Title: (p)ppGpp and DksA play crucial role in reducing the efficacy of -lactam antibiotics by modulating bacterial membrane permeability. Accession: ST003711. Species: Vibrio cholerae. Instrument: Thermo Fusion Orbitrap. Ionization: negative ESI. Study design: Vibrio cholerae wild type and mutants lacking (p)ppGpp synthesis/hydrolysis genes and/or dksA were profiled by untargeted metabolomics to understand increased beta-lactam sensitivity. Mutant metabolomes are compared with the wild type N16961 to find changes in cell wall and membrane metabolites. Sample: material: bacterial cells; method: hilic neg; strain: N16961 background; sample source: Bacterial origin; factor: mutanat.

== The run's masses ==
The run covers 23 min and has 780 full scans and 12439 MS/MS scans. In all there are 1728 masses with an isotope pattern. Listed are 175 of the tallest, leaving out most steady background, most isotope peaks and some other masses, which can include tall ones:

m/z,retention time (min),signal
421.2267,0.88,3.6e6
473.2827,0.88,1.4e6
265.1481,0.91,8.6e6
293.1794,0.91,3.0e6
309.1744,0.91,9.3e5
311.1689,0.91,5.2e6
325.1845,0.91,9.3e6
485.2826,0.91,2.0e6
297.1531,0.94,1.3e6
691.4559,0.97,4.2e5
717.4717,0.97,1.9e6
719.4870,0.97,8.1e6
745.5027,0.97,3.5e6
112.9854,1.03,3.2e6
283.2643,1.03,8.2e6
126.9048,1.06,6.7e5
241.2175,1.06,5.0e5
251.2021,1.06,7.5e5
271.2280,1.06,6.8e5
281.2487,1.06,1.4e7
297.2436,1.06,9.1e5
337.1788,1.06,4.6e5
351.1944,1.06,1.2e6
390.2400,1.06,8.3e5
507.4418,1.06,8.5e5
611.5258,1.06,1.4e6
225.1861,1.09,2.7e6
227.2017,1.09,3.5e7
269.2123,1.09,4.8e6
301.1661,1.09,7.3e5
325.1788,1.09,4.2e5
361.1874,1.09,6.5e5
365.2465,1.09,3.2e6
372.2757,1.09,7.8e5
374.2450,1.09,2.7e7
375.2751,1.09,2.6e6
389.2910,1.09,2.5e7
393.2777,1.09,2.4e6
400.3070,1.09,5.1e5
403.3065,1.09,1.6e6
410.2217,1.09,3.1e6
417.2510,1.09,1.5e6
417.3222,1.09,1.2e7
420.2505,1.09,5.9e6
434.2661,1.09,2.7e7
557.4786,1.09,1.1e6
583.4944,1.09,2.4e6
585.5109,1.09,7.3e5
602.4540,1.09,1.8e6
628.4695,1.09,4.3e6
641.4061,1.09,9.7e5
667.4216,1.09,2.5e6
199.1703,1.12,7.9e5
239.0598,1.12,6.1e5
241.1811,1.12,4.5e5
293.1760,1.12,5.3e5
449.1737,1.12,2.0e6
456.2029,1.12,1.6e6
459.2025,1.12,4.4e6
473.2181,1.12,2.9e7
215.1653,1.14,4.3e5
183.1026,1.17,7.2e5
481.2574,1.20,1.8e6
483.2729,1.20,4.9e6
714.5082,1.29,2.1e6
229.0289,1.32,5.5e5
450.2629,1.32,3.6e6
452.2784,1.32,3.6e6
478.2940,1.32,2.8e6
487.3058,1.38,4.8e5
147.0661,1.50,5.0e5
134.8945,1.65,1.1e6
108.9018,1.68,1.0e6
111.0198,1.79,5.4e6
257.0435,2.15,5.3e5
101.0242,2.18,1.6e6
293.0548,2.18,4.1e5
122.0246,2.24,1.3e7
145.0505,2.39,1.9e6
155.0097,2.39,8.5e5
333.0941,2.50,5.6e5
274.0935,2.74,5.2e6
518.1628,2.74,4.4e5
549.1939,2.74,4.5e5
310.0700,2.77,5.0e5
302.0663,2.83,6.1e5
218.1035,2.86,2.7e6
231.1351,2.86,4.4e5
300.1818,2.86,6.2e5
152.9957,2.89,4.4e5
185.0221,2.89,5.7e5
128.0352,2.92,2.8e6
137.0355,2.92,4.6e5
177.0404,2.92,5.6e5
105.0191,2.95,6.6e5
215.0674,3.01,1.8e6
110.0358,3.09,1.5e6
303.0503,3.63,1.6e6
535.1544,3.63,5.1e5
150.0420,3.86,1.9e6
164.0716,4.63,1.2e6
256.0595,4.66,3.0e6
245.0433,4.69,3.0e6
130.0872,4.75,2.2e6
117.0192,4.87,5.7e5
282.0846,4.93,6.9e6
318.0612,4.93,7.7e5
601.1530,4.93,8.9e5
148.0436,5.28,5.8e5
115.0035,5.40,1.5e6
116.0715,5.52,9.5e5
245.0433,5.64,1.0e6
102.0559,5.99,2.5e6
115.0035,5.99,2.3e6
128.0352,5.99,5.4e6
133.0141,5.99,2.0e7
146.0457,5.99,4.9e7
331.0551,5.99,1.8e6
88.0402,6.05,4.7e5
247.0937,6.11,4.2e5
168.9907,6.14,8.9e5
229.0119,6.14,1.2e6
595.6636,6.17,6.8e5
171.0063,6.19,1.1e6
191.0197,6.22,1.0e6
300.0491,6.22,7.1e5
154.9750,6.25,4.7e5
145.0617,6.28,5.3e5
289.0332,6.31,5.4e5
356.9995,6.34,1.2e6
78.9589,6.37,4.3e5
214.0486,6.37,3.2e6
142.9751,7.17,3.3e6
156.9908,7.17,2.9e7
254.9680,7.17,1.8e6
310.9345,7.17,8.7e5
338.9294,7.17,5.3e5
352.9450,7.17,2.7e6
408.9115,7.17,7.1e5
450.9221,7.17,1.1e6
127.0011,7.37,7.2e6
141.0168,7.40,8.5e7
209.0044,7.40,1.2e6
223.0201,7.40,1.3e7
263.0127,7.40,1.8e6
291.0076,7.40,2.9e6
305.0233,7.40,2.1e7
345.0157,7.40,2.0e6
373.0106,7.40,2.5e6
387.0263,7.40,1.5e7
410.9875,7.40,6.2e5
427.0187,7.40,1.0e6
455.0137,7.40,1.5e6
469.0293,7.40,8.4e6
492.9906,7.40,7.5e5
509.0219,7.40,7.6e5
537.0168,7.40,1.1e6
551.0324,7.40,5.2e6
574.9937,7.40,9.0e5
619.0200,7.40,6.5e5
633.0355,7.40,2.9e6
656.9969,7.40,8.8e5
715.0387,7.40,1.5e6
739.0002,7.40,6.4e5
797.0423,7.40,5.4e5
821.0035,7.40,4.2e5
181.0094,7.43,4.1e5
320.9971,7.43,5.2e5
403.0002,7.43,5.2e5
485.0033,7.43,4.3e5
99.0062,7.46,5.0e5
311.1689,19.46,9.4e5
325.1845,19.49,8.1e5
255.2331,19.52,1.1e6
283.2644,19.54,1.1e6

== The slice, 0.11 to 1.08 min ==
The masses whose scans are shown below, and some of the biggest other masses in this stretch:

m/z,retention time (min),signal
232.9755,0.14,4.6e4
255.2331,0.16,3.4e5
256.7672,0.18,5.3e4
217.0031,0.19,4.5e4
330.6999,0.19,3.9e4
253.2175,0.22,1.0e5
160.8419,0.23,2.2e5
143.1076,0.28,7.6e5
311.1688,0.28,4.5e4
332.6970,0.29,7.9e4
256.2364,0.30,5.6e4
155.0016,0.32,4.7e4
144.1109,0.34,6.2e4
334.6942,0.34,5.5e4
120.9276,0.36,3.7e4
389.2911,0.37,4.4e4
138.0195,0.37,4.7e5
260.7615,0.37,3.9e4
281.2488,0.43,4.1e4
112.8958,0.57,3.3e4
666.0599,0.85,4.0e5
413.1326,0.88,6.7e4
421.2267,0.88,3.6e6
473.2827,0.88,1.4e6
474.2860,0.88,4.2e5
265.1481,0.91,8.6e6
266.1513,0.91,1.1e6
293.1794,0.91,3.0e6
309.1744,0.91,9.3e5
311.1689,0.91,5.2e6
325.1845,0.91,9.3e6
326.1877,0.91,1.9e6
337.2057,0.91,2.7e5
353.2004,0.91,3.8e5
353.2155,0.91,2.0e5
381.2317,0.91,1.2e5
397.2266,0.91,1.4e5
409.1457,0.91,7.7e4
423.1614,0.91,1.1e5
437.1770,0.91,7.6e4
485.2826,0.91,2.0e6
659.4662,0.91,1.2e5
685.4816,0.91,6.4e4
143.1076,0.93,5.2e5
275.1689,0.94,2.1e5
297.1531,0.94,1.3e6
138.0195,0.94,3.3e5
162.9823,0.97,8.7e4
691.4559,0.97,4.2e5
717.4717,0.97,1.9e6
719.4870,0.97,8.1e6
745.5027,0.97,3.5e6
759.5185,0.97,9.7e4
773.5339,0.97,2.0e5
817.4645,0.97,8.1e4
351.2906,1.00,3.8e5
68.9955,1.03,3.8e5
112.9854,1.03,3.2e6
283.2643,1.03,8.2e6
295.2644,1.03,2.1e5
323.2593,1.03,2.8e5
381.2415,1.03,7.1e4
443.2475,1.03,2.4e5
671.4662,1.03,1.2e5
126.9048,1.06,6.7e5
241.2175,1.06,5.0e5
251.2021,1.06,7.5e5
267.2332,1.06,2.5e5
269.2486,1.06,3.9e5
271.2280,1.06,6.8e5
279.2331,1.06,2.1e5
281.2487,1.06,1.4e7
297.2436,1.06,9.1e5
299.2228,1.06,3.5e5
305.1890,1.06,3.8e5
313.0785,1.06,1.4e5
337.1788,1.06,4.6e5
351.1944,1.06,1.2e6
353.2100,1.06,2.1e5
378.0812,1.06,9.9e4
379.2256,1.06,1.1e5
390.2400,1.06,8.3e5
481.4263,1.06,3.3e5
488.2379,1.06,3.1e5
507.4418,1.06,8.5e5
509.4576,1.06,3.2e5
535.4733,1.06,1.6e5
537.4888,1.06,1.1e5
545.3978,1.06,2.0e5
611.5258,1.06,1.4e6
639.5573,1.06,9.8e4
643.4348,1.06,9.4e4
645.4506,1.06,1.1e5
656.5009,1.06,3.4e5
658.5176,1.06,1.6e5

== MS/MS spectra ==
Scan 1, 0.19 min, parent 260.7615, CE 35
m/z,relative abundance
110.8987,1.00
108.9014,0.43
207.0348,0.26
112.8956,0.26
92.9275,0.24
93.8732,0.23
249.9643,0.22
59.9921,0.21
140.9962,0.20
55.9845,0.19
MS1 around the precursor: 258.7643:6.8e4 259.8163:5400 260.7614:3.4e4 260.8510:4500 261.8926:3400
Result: Likely inorganic or metal-containing ion. Confidence 0.80.

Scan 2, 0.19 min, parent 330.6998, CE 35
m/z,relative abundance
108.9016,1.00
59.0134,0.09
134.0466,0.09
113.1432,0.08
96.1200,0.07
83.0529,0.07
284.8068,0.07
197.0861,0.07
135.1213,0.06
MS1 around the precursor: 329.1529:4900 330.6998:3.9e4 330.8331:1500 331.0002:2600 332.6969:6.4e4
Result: Likely inorganic or metal-containing ion. This scan alone may not settle the call. Confidence 0.78.

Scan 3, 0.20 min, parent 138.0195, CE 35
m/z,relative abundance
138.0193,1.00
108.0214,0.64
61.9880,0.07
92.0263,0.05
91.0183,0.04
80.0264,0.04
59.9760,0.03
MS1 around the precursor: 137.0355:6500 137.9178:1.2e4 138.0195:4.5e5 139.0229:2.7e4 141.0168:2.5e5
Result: Ion formula C6H4NO3-; adduct and structure open.

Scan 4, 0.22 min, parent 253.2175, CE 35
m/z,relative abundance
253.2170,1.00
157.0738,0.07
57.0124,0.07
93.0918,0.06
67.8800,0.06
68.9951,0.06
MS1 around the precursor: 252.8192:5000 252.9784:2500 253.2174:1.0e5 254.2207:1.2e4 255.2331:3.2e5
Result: Best ion formula, uncertain: C16H29O2-. This scan alone may not settle the call.

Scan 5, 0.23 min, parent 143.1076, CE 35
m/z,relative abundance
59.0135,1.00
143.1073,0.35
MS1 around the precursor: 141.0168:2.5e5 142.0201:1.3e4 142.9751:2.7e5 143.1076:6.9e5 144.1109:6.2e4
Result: Ion C8H15O2-, likely [M-H]- of C8H16O2; structure open. Confidence 0.80.
Possible structures for C8H16O2 [M-H]- (probability):
  Hexyl acetate, CCCCCCOC(C)=O: 25%
  not listed: 75%
Peaks:
  143.1073 precursor
  59.0135 C2H3O2- (C6H12 lost)

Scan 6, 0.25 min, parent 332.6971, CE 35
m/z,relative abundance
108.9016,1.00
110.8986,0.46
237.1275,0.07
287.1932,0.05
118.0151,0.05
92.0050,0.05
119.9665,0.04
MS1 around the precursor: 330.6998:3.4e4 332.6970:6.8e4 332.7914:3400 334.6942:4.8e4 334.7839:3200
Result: Likely inorganic or metal-containing ion. Confidence 0.65.

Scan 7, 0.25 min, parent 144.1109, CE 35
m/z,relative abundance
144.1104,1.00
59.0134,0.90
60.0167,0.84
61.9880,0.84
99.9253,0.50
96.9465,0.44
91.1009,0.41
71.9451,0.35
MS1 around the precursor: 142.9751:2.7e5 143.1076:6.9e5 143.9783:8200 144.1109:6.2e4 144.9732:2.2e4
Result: Best ion formula, uncertain: C8H15O2-. The selected precursor is its M+1 isotope peak.

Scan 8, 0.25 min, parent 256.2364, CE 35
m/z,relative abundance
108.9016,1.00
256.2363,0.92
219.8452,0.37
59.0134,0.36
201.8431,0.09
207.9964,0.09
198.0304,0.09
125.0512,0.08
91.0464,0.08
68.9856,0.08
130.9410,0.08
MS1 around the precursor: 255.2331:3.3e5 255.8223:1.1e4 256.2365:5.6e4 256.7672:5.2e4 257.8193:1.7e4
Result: Ion formula C16H31O2-; adduct and structure open. The selected precursor is its M+1 isotope peak. The spectrum may be mixed.

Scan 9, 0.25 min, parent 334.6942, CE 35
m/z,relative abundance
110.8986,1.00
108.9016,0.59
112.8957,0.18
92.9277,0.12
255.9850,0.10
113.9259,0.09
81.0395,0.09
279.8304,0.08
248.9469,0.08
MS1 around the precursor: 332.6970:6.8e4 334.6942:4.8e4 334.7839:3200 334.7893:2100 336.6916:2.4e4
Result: Likely inorganic or metal-containing ion. Confidence 0.80.

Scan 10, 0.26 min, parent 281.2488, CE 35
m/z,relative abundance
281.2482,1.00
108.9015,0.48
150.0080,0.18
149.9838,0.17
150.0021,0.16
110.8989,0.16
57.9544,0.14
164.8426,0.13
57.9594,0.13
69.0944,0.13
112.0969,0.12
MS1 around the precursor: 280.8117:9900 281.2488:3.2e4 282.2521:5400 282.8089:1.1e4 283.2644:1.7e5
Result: Best ion formula, uncertain: C18H33O2-. Much of the strong signal is not assigned to this ion.

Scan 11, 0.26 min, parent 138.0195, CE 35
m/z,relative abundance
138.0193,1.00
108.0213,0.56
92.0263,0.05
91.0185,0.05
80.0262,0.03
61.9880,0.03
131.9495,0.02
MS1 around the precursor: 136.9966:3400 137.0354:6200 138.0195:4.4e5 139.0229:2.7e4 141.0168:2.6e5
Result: Ion C6H4NO3-, likely [M-H]- of C6H5NO3; structure open.

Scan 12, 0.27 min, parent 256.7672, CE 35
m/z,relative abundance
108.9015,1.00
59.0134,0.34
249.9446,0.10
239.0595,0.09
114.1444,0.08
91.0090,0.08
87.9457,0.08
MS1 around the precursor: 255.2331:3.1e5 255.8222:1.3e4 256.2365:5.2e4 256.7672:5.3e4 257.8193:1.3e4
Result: Likely inorganic or metal-containing ion. This scan alone may not settle the call. Confidence 0.78. The spectrum may be mixed.

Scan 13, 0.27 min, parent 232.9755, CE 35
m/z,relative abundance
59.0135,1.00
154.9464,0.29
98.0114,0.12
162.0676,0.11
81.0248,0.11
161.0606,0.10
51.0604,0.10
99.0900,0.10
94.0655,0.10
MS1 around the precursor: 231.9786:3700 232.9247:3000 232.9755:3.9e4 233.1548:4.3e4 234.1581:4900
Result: No confident formula. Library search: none. The spectrum may be mixed.

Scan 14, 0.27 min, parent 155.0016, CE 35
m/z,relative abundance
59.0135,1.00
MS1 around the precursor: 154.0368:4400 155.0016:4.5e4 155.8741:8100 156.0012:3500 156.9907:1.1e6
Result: Candidate ion formulas, none certain: C3H7O5S-, score 0.46. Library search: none.

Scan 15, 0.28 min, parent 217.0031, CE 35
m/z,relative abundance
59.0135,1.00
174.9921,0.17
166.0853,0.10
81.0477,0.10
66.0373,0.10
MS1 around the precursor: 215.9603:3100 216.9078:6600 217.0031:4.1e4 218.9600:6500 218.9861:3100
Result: Neutral losses: C2H2O to 174.9921. Candidate ion formulas, none certain: C4H11O6P2-, score 0.09. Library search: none.

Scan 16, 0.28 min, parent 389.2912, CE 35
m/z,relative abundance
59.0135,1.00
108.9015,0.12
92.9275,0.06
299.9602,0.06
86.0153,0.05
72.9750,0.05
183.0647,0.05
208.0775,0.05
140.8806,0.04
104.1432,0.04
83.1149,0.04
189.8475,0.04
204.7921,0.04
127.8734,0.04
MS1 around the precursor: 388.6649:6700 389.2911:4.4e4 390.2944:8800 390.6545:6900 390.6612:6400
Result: Best ion formula, uncertain: C21H41O6-. This scan alone may not settle the call. Confidence 0.86.
Peaks:
  183.0647 C9H11O4-
  59.0135 C2H3O2-

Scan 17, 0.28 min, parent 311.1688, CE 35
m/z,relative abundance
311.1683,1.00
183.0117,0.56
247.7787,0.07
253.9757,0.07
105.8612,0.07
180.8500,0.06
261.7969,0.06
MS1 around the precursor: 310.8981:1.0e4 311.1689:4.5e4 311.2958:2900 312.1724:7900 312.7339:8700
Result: Best ion formula, uncertain: C17H27O3S-. Confidence 0.65.
Possible structures for C17H28O3S [M-H]- (probability):
  C11-LAS, CCCCCCC(CCCC)c1ccc(S(=O)(=O)O)cc1: 12%
  4-undecan-3-ylbenzenesulfonic acid, CCCCCCCCC(CC)c1ccc(S(=O)(=O)O)cc1: 5%
  4-undecylbenzenesulfonic acid, CCCCCCCCCCCc1ccc(S(=O)(=O)O)cc1: 4%
  not listed: 79%
Peaks:
  311.1683 precursor
  183.0117 C8H7O3S- (C9H20 lost)

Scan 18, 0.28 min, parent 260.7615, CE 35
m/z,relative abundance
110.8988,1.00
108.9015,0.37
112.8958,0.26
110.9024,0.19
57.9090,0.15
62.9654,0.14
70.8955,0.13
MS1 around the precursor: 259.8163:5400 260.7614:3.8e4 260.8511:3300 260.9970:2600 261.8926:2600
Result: Likely inorganic or metal-containing ion. This scan alone may not settle the call. Confidence 0.78.

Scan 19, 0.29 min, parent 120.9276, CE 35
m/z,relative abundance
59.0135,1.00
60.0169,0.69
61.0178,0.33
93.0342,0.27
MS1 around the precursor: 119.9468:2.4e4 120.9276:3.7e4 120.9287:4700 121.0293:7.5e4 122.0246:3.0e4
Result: No confident formula. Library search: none. The spectrum may be mixed.

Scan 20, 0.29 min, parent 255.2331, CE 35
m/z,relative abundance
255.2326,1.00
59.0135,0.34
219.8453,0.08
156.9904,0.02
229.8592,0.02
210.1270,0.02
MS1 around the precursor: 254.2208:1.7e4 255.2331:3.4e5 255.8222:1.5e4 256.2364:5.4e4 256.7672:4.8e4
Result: Tentatively Palmitic acid, CCCCCCCCCCCCCCCC(=O)O or a related isomer (C16H32O2, [M-H]-). Confidence 0.54.
Possible structures for C16H32O2 [M-H]- (probability):
  Palmitic acid, CCCCCCCCCCCCCCCC(=O)O: 27%
  not listed: 73%
Peaks:
  255.2326 precursor
  59.0135 C2H3O2- (C14H28 lost)

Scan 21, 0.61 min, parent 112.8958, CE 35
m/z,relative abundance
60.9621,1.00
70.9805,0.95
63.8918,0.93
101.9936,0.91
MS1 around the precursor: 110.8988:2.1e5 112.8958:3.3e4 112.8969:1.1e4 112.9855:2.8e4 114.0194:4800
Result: Likely inorganic or metal-containing ion. Confidence 0.65. The spectrum may be mixed.

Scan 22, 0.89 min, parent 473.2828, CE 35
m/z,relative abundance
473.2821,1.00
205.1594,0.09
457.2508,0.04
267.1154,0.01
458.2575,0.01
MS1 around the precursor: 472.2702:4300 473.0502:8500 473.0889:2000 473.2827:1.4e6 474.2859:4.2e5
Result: Ion C28H42O4P-, likely [M-H]- of C28H43O4P; structure open. Confidence 0.98.
Possible structures for C28H43O4P [M-H]- (probability):
  bis(2,4-ditert-butylphenyl) hydrogen phosphate, CC(C)(C)c1ccc(OP(=O)(O)Oc2ccc(C(C)(C)C)cc2C(C)(C)C)c(C(C)(C)C)c1: 44%
  bis(3,5-ditert-butyl-4-hydroxyphenyl)phosphinic acid, CC(C)(C)c1cc(P(=O)(O)c2cc(C(C)(C)C)c(O)c(C(C)(C)C)c2)cc(C(C)(C)C)c1O: 11%
  bis(3,5-ditert-butylphenyl) hydrogen phosphate, CC(C)(C)c1cc(OP(=O)(O)Oc2cc(C(C)(C)C)cc(C(C)(C)C)c2)cc(C(C)(C)C)c1: 4%
  not listed: 41%
Peaks:
  473.2821 precursor
  458.2575 C27H39O4P-•
  457.2508 C27H38O4P- (CH4 lost)
  267.1154 C14H20O3P-
  205.1594 C14H21O-

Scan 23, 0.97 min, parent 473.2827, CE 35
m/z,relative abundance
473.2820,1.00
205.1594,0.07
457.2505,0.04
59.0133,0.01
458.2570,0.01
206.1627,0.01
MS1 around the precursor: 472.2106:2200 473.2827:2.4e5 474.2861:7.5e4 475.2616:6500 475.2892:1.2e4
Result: Best ion formula, uncertain: C28H42O4P-. This scan alone may not settle the call. Confidence 0.83.
Possible structures for C28H43O4P [M-H]- (probability):
  bis(3,5-ditert-butyl-4-hydroxyphenyl)phosphinic acid, CC(C)(C)c1cc(P(=O)(O)c2cc(C(C)(C)C)c(O)c(C(C)(C)C)c2)cc(C(C)(C)C)c1O: 13%
  bis[2-(6-methylheptyl)phenyl] hydrogen phosphate, CC(C)CCCCCc1ccccc1OP(=O)(O)Oc1ccccc1CCCCCC(C)C: 4%
  bis(2,6-dibutylphenyl) hydrogen phosphate, CCCCc1cccc(CCCC)c1OP(=O)(O)Oc1c(CCCC)cccc1CCCC: 4%
  bis(3,5-dibutylphenyl) hydrogen phosphate, CCCCc1cc(CCCC)cc(OP(=O)(O)Oc2cc(CCCC)cc(CCCC)c2)c1: 3%
  not listed: 76%
Peaks:
  473.2820 precursor
  458.2570 C27H39O4P-•
  457.2505 C27H38O4P- (CH4 lost)
  205.1594 C14H21O-

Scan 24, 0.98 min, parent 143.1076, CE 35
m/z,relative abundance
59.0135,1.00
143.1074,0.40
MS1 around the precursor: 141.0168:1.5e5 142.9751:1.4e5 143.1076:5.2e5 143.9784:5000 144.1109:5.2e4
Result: Ion C8H15O2-, likely [M-H]- of C8H16O2; structure open. Confidence 0.79.
Possible structures for C8H16O2 [M-H]- (probability):
  Hexyl acetate, CCCCCCOC(C)=O: 25%
  not listed: 75%
Peaks:
  143.1074 precursor
  59.0135 C2H3O2- (C6H12 lost)

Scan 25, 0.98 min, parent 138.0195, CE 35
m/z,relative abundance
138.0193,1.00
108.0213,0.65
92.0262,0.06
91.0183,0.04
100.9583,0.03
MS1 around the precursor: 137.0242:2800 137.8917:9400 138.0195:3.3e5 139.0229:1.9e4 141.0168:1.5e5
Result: Ion C6H4NO3-, likely [M-H]- of C6H5NO3; structure open.

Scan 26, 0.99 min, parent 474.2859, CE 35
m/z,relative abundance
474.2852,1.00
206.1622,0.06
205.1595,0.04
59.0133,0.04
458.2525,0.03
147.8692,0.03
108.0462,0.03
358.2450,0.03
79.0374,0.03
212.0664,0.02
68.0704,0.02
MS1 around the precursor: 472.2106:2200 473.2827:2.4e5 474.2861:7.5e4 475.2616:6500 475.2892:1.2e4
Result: Best ion formula, uncertain: C27H40NO6-. This scan alone may not settle the call.

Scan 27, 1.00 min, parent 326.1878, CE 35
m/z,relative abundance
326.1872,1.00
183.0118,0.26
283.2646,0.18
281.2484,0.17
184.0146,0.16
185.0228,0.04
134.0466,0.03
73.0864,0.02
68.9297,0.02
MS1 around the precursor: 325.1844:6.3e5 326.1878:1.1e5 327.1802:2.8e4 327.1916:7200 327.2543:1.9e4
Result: Ion formula C18H29O3S-; adduct and structure open. The selected precursor is its M+1 isotope peak.

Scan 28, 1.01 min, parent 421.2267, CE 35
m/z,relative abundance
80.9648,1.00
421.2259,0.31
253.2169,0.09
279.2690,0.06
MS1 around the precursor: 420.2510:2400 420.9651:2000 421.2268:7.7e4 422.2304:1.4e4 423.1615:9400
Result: Ion C20H37O7S-, likely [M-H]- of C20H38O7S; structure open. Confidence 0.97.
Possible structures for C20H38O7S [M-H]- (probability):
  2-hexadecyl-3-sulfobutanedioic acid, CCCCCCCCCCCCCCCCC(C(=O)O)C(C(=O)O)S(=O)(=O)O: 16%
  2,3-bis(2-ethylhexyl)-2-sulfobutanedioic acid, CCCCC(CC)CC(C(=O)O)C(CC(CC)CCCC)(C(=O)O)S(=O)(=O)O: 10%
  2,3-dioctyl-2-sulfobutanedioic acid, CCCCCCCCC(C(=O)O)C(CCCCCCCC)(C(=O)O)S(=O)(=O)O: 5%
  Docusate, CCCCC(CC)COC(=O)CC(C(=O)OCC(CC)CCCC)S(=O)(=O)O: 4%
  2,2-bis(2-ethylhexyl)-3-sulfobutanedioic acid, CCCCC(CC)CC(CC(CC)CCCC)(C(=O)O)C(C(=O)O)S(=O)(=O)O: 4%
  not listed: 61%
Peaks:
  421.2259 precursor
  279.2690 C19H35O- (CH2O6S lost)
  253.2169 C16H29O2- (C4H8O5S lost)
  80.9648 HO3S-

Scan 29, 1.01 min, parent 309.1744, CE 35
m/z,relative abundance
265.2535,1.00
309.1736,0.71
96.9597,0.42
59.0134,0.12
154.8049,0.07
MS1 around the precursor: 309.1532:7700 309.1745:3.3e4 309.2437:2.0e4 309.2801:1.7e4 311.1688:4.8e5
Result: Ion formula C14H29O5S-; adduct and structure open. This scan alone may not settle the call. The spectrum may be mixed.

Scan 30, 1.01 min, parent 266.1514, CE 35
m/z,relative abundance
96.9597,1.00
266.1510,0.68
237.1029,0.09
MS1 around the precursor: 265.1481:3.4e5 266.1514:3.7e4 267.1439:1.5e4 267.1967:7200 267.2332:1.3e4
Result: [M-H]- of C12H26O4S; probably Dodecyl sulfate, CCCCCCCCCCCCOS(=O)(=O)O or a near isomer. The selected precursor is its M+1 isotope peak. Confidence 0.85.

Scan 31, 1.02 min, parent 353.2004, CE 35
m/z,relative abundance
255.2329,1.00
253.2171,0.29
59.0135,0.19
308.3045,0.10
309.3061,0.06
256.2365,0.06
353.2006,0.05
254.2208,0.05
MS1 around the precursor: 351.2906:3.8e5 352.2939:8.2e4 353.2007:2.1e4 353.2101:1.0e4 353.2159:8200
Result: Ion C16H33O6S-, likely [M+CH3COO]- of C14H30O4S; structure open. This ion alone may not settle the call. Confidence 0.90. The spectrum may be mixed.
Peaks:
  353.2006 precursor
  255.2329 C16H31O2- (H2O4S lost)
  253.2171 C16H29O2-
  59.0135 C2H3O2-

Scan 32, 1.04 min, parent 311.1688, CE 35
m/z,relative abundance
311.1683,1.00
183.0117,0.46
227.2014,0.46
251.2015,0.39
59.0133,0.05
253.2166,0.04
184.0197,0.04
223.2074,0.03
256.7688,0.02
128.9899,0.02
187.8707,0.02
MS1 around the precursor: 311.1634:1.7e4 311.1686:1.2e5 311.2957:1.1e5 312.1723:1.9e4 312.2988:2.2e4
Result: Best ion formula, uncertain: C17H27O3S-. This spectrum alone may not be enough to confirm it. Confidence 0.68. The spectrum may be mixed.
Peaks:
  311.1683 precursor
  251.2015 C16H27O2- (COS lost)
  183.0117 C8H7O3S- (C9H20 lost)
  59.0133 C2H3O2-

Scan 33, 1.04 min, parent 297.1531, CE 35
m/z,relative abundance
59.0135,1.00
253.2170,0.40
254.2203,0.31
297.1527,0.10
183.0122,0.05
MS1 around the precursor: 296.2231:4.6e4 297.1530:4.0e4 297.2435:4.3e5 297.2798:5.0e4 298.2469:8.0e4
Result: Ion C16H25O3S-, likely [M-H]- of C16H26O3S; structure open. This scan alone may not settle the call. Confidence 0.92. The spectrum may be mixed.
Possible structures for C16H26O3S [M-H]- (probability):
  4-decan-2-ylbenzenesulfonic acid, CCCCCCCCC(C)c1ccc(S(=O)(=O)O)cc1: 8%
  4-decan-3-ylbenzenesulfonic acid, CCCCCCCC(CC)c1ccc(S(=O)(=O)O)cc1: 5%
  not listed: 87%
Peaks:
  297.1527 precursor
  183.0122 C8H7O3S- (C8H18 lost)
  59.0135 C2H3O2-

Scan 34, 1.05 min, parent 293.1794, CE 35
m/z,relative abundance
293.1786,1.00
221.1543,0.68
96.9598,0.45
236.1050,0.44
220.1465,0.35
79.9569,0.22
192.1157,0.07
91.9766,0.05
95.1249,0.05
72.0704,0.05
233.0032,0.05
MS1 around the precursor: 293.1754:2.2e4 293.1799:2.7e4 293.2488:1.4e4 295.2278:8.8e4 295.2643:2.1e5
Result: Elutes with scan 31, and together they fit one molecule, C14H30O4S, as [M+CH3COO]- there and [M-H]- here. The ion is then C14H29O4S-.
Peaks:
  293.1786 precursor
  221.1543 C14H21O2-
  96.9598 HO4S- (C14H28 lost)

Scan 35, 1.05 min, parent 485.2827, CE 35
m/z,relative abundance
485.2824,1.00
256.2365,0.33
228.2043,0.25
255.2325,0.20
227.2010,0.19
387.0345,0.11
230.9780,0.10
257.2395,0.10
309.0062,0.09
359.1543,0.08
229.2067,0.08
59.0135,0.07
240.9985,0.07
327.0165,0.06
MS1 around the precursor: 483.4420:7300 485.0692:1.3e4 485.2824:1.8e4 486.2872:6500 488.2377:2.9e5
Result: Best ion formula, uncertain: C29H42O4P-. This scan alone may not settle the call.

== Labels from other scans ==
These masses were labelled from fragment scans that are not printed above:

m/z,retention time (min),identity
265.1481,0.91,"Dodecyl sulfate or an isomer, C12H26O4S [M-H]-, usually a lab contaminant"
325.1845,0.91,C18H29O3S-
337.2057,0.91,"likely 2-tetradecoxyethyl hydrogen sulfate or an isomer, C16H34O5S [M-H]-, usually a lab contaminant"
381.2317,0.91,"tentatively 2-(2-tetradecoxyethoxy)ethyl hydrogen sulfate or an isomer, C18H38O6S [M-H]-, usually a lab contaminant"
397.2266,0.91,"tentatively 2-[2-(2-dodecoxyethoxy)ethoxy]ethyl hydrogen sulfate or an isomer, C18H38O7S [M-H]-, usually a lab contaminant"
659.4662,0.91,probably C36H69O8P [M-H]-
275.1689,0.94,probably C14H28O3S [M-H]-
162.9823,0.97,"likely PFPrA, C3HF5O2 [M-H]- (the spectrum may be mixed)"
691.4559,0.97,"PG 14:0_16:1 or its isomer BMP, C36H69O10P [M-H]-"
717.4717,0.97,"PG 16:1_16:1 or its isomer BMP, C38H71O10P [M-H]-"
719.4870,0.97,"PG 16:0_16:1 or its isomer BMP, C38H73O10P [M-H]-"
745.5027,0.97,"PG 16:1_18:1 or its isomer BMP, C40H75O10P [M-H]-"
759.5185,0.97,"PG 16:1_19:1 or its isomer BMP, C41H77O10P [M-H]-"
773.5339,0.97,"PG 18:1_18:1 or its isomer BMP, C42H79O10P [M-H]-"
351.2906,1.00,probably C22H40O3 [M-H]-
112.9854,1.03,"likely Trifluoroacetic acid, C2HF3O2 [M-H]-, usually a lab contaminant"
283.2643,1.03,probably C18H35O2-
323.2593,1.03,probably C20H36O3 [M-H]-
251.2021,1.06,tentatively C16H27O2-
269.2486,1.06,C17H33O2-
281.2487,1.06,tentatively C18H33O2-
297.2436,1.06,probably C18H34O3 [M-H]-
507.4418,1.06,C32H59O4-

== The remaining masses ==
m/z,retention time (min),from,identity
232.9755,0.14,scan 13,unknown
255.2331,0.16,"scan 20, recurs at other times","tentatively Palmitic acid or an isomer, C16H32O2 [M-H]- (perhaps background, or a peak's tail)"
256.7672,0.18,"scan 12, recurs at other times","probably an inorganic or metal-containing ion (perhaps background, or a peak's tail)"
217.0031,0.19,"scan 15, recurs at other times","unknown (perhaps background, or a peak's tail)"
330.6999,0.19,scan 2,probably an inorganic or metal-containing ion
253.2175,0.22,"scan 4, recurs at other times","tentatively C16H29O2- (perhaps background, or a peak's tail)"
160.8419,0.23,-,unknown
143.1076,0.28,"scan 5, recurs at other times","probably C8H16O2 [M-H]- (perhaps background, or a peak's tail)"
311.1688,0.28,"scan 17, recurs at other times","tentatively C17H27O3S- (perhaps background, or a peak's tail)"
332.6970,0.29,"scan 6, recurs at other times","probably an inorganic or metal-containing ion (perhaps background, or a peak's tail)"
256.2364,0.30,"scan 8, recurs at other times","perhaps an isotope peak of C16H31O2- (perhaps background, or a peak's tail)"
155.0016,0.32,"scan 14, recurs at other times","unknown (perhaps background, or a peak's tail)"
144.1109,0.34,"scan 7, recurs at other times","perhaps an isotope peak of C8H15O2- (perhaps background, or a peak's tail)"
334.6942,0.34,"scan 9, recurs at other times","probably an inorganic or metal-containing ion (perhaps background, or a peak's tail)"
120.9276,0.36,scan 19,unknown
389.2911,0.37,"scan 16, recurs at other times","tentatively C21H41O6- (perhaps background, or a peak's tail)"
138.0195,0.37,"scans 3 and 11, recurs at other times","probably C6H5NO3 [M-H]- (perhaps background, or a peak's tail)"
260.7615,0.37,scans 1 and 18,probably an inorganic or metal-containing ion
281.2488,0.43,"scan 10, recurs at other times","tentatively C18H33O2- (the spectrum may be mixed) (perhaps background, or a peak's tail)"
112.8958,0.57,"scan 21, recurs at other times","probably an inorganic or metal-containing ion (perhaps background, or a peak's tail)"
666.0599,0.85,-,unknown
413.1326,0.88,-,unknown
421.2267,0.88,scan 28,probably C20H38O7S [M-H]-
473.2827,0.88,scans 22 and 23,probably C28H43O4P [M-H]-
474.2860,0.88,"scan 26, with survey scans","probably an isotope peak of 473.2827, and not the ion that its scan alone suggests"
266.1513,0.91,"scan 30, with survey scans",probably an isotope peak of 265.1481
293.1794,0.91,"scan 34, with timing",probably [M-H]- of the molecule that gives 353.2004 (C14H30O4S)
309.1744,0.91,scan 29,probably C14H29O5S- (the spectrum may be mixed)
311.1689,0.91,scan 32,tentatively C17H27O3S- (the spectrum may be mixed)
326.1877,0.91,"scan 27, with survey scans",probably an isotope peak of 325.1845
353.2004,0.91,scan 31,probably C14H30O4S [M+CH3COO]- (the spectrum may be mixed)
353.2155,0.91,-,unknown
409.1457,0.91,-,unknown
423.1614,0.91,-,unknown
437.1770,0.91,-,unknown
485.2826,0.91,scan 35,tentatively C29H42O4P-
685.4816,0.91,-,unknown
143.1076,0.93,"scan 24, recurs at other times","probably C8H16O2 [M-H]- (perhaps background, or a peak's tail)"
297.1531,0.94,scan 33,probably C16H26O3S [M-H]- (the spectrum may be mixed)
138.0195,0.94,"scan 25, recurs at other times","probably C6H5NO3 [M-H]- (perhaps background, or a peak's tail)"
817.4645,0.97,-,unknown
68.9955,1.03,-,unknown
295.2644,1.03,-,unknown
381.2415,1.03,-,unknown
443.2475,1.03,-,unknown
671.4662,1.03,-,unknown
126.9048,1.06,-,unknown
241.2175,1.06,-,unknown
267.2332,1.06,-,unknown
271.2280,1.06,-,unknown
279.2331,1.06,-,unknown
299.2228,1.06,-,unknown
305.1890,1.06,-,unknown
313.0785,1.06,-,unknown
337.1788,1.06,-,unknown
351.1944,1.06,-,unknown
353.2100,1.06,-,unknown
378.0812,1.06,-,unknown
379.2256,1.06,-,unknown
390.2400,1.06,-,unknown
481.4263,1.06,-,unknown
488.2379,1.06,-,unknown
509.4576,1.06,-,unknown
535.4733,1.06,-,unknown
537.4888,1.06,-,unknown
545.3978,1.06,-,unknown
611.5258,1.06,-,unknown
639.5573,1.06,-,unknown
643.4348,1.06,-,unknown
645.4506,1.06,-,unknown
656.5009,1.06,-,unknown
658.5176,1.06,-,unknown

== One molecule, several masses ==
- At 0.91 min, 2 masses probably come from one molecule, C14H30O4S: 353.2004 [M+CH3COO]- and 293.1794 [M-H]-.